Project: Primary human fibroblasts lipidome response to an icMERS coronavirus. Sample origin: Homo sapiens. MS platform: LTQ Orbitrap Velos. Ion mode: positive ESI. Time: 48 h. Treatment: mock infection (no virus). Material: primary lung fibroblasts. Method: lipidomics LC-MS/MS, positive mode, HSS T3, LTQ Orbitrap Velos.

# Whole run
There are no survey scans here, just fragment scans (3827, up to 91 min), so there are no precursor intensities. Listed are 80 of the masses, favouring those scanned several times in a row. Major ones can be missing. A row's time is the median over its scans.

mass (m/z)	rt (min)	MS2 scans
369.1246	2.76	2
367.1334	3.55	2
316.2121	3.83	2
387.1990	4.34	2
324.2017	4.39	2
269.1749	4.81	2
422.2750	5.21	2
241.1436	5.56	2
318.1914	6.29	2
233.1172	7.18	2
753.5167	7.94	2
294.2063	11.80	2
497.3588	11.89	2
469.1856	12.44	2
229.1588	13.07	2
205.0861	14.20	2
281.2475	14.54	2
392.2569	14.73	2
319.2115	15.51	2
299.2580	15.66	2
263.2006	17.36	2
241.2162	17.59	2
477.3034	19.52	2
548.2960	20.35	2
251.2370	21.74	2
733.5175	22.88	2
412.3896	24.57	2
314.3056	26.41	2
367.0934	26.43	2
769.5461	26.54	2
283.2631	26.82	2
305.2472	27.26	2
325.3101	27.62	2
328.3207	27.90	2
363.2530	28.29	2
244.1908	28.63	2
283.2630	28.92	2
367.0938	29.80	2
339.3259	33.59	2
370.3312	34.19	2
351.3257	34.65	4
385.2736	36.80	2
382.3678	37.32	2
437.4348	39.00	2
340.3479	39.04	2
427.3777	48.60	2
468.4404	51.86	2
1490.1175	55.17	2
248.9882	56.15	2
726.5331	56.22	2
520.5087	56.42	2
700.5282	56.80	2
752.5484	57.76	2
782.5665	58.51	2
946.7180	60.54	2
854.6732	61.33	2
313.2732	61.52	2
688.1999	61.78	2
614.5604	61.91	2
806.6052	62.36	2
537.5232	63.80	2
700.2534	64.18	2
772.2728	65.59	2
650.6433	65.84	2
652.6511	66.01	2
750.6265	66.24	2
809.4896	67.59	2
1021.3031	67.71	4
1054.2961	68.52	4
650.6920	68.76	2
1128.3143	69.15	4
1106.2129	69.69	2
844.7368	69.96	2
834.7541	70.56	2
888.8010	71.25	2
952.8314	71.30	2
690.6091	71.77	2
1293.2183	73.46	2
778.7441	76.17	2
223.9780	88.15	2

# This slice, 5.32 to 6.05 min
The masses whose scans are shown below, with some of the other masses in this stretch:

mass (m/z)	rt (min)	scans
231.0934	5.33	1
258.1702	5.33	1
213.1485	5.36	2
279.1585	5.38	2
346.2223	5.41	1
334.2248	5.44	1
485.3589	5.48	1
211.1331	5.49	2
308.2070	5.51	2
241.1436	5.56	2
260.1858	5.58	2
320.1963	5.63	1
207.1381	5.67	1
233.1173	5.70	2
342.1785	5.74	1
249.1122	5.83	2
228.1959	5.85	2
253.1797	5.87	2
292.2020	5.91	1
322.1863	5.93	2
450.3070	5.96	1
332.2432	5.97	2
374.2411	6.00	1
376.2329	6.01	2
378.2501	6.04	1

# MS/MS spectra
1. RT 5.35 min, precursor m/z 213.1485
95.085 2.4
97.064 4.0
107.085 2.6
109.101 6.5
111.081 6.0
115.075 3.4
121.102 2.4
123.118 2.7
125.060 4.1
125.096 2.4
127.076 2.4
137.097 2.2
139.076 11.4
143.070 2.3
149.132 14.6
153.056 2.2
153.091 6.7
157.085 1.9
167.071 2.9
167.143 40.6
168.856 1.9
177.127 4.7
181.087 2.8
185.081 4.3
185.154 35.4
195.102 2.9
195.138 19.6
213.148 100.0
Ion C12H21O3+, likely [M+H]+ of C12H20O3; structure open.
Peak formulas, by exact mass: 95.085 C7H11+ (C5H10O3 lost); 97.064 C6H9O+ (C6H12O2 lost); 107.085 C8H11+ (C4H10O3 lost); 109.101 C8H13+ (C4H8O3 lost); 111.081 C7H11O+ (C5H10O2 lost); 115.075 C6H11O2+ (C6H10O lost); 121.102 C9H13+ (C3H8O3 lost); 123.118 C9H15+ (C3H6O3 lost); 125.060 C7H9O2+ (C5H12O lost); 125.096 C8H13O+ (C4H8O2 lost); 127.076 C7H11O2+ (C5H10O lost); 139.076 C8H11O2+ (C4H10O lost); 143.070 C7H11O3+ (C5H10 lost); 149.132 C11H17+ (CH2O2 + H2O lost); 153.091 C9H13O2+ (C3H8O lost); 157.085 C8H13O3+ (C4H8 lost); 167.143 C11H19O+ (CH2O2 lost); 177.127 C12H17O+ (2 H2O lost); 185.154 C11H21O2+ (CO lost); 195.138 C12H19O2+ (H2O lost); 213.148 C12H21O3+ (precursor)

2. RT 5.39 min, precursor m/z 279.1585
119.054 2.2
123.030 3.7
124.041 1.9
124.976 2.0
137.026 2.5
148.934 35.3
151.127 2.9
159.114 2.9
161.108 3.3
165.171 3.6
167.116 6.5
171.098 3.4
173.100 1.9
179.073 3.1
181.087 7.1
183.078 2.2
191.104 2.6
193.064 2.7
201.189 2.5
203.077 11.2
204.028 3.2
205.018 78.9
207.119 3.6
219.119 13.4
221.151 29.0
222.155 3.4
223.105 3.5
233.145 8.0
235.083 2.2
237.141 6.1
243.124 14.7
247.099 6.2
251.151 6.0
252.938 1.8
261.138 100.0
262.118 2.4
The ion is C16H23O4+. This scan alone may not settle the call. Some main peaks are unassigned, so the spectrum may be mixed.

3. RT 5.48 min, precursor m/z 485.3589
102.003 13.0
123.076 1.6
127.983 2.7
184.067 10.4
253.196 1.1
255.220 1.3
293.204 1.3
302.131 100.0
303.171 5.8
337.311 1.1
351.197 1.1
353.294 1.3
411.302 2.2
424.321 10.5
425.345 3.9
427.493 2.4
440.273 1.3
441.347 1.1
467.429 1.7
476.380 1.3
The ion is C26H49N2O6+. This scan alone may not settle the call. Some main peaks are unassigned, so the spectrum may be mixed.

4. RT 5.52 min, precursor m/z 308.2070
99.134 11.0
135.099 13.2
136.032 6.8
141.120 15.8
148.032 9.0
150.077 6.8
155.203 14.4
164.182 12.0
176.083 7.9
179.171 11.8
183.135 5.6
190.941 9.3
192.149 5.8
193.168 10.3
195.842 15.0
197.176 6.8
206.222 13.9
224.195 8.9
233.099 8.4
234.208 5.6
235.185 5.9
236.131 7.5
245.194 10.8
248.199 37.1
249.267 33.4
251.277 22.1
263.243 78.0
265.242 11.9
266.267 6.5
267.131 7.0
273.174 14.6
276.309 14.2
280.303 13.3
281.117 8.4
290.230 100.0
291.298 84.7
By mass alone: 150.077 C6H8N5+.

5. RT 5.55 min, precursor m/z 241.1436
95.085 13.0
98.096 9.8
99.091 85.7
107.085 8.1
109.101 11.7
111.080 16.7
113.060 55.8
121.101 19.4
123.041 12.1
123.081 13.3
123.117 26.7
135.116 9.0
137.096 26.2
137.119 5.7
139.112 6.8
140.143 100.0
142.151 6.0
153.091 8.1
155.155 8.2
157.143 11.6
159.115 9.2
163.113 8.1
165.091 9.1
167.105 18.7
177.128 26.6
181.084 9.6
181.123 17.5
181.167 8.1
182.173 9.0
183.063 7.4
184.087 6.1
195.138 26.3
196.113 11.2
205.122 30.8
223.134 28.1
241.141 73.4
Ion C13H21O4+, likely [M+H]+ of C13H20O4; structure open.
Peak formulas, by exact mass: 95.085 C7H11+ (C6H10O4 lost); 107.085 C8H11+ (C5H10O4 lost); 109.101 C8H13+ (C5H8O4 lost); 111.080 C7H11O+ (C6H10O3 lost); 113.060 C6H9O2+ (C7H12O2 lost); 121.101 C9H13+ (C4H8O4 lost); 123.081 C8H11O+ (C5H10O3 lost); 123.117 C9H15+ (C4H6O4 lost); 135.116 C10H15+ (C3H6O4 lost); 137.096 C9H13O+ (C4H8O3 lost); 139.112 C9H15O+ (C4H6O3 lost); 153.091 C9H13O2+ (C4H8O2 lost); 165.091 C10H13O2+ (C3H8O2 lost); 177.128 C12H17O+ (CH2O2 + H2O lost); 181.123 C11H17O2+ (C2H4O2 lost); 195.138 C12H19O2+ (CH2O2 lost); 205.122 C13H17O2+ (2 H2O lost); 223.134 C13H19O3+ (H2O lost); 241.141 C13H21O4+ (precursor)

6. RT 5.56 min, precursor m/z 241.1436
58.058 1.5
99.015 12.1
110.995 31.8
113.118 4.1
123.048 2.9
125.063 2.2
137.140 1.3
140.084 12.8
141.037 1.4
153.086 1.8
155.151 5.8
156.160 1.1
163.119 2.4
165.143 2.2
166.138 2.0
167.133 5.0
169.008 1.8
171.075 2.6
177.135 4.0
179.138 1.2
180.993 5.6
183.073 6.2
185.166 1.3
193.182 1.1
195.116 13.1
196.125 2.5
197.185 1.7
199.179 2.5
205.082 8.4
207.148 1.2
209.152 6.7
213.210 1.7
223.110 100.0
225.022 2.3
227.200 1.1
Ion formula probably C13H21O4+. This scan alone may not settle the call. Some main peaks are unassigned, so the spectrum may be mixed.

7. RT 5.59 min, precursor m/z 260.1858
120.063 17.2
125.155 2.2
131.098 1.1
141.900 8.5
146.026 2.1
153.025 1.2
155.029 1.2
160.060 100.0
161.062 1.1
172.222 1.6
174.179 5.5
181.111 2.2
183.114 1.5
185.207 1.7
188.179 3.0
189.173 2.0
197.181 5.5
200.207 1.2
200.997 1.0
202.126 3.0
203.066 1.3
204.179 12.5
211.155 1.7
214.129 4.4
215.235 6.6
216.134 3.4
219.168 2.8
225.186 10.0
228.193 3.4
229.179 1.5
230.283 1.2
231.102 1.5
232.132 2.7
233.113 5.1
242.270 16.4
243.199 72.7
Ion formula probably C13H26NO4+. Some main peaks are unassigned, so the spectrum may be mixed.

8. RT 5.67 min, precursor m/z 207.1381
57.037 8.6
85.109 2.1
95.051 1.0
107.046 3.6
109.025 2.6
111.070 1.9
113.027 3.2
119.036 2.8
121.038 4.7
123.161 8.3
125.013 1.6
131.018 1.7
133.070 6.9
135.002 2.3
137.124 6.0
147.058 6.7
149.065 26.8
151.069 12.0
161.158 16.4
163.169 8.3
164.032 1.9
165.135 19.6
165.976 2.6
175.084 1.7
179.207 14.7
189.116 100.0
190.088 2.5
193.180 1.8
The ion is C13H19O2+. This scan alone may not settle the call. Some main peaks are unassigned, so the spectrum may be mixed.

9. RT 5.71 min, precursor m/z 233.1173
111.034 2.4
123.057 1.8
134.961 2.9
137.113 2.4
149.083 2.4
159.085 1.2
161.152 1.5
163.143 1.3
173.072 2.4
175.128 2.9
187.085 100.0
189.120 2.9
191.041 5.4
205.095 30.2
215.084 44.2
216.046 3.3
The ion is C14H17O3+. This scan alone may not settle the call. Some main peaks are unassigned, so the spectrum may be mixed.

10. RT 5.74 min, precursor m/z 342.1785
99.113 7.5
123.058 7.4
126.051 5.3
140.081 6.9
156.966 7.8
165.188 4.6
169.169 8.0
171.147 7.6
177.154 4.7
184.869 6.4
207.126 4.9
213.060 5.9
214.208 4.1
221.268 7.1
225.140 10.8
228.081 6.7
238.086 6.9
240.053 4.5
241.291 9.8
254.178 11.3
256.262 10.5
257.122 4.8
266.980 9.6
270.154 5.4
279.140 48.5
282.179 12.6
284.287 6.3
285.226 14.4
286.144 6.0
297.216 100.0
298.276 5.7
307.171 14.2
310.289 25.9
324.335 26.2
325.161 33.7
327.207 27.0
By mass alone: 169.169 C10H21N2+, 140.081 C6H10N3O+.

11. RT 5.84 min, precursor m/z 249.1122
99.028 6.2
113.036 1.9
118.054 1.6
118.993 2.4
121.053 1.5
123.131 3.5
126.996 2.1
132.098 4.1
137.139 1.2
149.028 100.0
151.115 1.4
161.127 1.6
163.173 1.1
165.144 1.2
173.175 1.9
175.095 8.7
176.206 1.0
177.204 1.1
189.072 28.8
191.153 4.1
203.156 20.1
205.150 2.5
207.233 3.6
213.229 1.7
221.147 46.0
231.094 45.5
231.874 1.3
The ion is C14H17O4+. This scan alone may not settle the call. Some main peaks are unassigned, so the spectrum may be mixed.

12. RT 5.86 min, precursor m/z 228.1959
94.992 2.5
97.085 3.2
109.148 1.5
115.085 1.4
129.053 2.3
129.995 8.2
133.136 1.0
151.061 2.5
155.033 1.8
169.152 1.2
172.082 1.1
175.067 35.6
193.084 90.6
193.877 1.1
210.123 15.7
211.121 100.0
Ion formula probably C13H26NO2+. This scan alone may not settle the call. Some main peaks are unassigned, so the spectrum may be mixed.

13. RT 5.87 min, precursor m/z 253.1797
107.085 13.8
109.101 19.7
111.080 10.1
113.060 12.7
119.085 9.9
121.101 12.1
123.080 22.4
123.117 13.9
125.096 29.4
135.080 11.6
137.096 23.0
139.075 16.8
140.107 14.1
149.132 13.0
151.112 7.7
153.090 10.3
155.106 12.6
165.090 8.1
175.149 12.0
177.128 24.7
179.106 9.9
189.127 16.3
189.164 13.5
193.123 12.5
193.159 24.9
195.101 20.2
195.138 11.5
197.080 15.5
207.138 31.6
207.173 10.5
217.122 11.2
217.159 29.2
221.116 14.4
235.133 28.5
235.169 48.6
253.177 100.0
Ion C15H25O3+, likely [M+H]+ of C15H24O3; structure open.
Peak formulas, by exact mass: 107.085 C8H11+ (C7H14O3 lost); 109.101 C8H13+ (C7H12O3 lost); 111.080 C7H11O+ (C8H14O2 lost); 113.060 C6H9O2+ (C9H16O lost); 119.085 C9H11+ (C6H14O3 lost); 121.101 C9H13+ (C6H12O3 lost); 123.080 C8H11O+ (C7H14O2 lost); 123.117 C9H15+ (C6H10O3 lost); 125.096 C8H13O+ (C7H12O2 lost); 135.080 C9H11O+ (C6H14O2 lost); 137.096 C9H13O+ (C6H12O2 lost); 139.075 C8H11O2+ (C7H14O lost); 149.132 C11H17+ (C4H8O3 lost); 151.112 C10H15O+ (C5H10O2 lost); 153.090 C9H13O2+ (C6H12O lost); 155.106 C9H15O2+ (C6H10O lost); 175.149 C13H19+ (C2H6O3 lost); 177.128 C12H17O+ (C3H8O2 lost); 179.106 C11H15O2+ (C4H10O lost); 189.127 C13H17O+; 189.164 C14H21+ (CH2O2 + H2O lost); 193.123 C12H17O2+ (C3H8O lost); 193.159 C13H21O+ (C2H4O2 lost); 195.101 C11H15O3+ (C4H10 lost); 195.138 C12H19O2+ (C3H6O lost); 207.138 C13H19O2+ (C2H6O lost); 217.159 C15H21O+ (2 H2O lost); 235.169 C15H23O2+ (H2O lost); 253.177 C15H25O3+ (precursor)

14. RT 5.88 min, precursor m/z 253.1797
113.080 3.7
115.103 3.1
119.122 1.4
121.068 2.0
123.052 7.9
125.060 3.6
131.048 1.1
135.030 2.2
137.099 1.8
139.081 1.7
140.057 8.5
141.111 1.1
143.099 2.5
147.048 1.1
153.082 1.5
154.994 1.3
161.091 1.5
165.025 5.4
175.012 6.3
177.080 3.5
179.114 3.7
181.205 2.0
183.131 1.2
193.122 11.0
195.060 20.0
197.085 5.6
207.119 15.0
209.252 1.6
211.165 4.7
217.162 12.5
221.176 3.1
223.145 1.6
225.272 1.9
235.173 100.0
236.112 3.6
Ion C15H25O3+, likely [M+H]+ of C15H24O3; structure open. Some main peaks are unassigned, so the spectrum may be mixed.

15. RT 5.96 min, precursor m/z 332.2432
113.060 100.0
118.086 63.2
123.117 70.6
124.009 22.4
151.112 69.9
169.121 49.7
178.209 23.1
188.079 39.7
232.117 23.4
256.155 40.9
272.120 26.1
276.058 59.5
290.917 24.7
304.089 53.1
Tentative formulas, best first: C17H34NO5+ 0.28. By mass alone: 123.117 C9H15+, 118.086 C5H12NO2+.

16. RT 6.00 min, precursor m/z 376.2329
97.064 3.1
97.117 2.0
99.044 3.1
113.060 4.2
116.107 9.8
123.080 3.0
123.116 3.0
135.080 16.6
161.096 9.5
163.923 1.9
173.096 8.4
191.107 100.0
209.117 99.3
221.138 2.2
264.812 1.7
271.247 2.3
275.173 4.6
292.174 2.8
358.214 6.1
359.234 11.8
Ion formula probably C18H34NO7+. This spectrum alone may not be enough to confirm it.
Peak formulas, by exact mass: 113.060 C6H9O2+; 135.080 C9H11O+; 161.096 C11H13O+; 173.096 C12H13O+; 191.107 C12H15O2+

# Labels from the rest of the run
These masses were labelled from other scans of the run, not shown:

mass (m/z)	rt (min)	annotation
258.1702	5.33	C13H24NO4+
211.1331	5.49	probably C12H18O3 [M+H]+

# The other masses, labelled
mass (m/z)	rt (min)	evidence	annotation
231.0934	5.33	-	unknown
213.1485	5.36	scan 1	probably C12H20O3 [M+H]+
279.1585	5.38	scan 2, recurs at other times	probably C16H23O4+ (the spectrum may be mixed) (perhaps background, or a peak's tail)
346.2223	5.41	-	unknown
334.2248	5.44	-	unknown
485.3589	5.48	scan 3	probably C26H49N2O6+ (the spectrum may be mixed)
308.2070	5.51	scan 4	unknown
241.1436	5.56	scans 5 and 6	probably C13H20O4 [M+H]+
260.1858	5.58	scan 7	tentatively C13H26NO4+ (the spectrum may be mixed)
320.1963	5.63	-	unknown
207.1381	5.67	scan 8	probably C13H19O2+ (the spectrum may be mixed)
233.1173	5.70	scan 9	probably C14H17O3+ (the spectrum may be mixed)
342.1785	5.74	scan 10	unknown
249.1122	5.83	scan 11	probably C14H17O4+ (the spectrum may be mixed)
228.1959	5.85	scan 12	tentatively C13H26NO2+ (the spectrum may be mixed)
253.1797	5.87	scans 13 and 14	probably C15H24O3 [M+H]+
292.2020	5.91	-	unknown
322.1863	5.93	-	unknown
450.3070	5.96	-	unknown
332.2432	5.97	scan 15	unknown
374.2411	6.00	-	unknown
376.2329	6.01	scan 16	tentatively C18H34NO7+
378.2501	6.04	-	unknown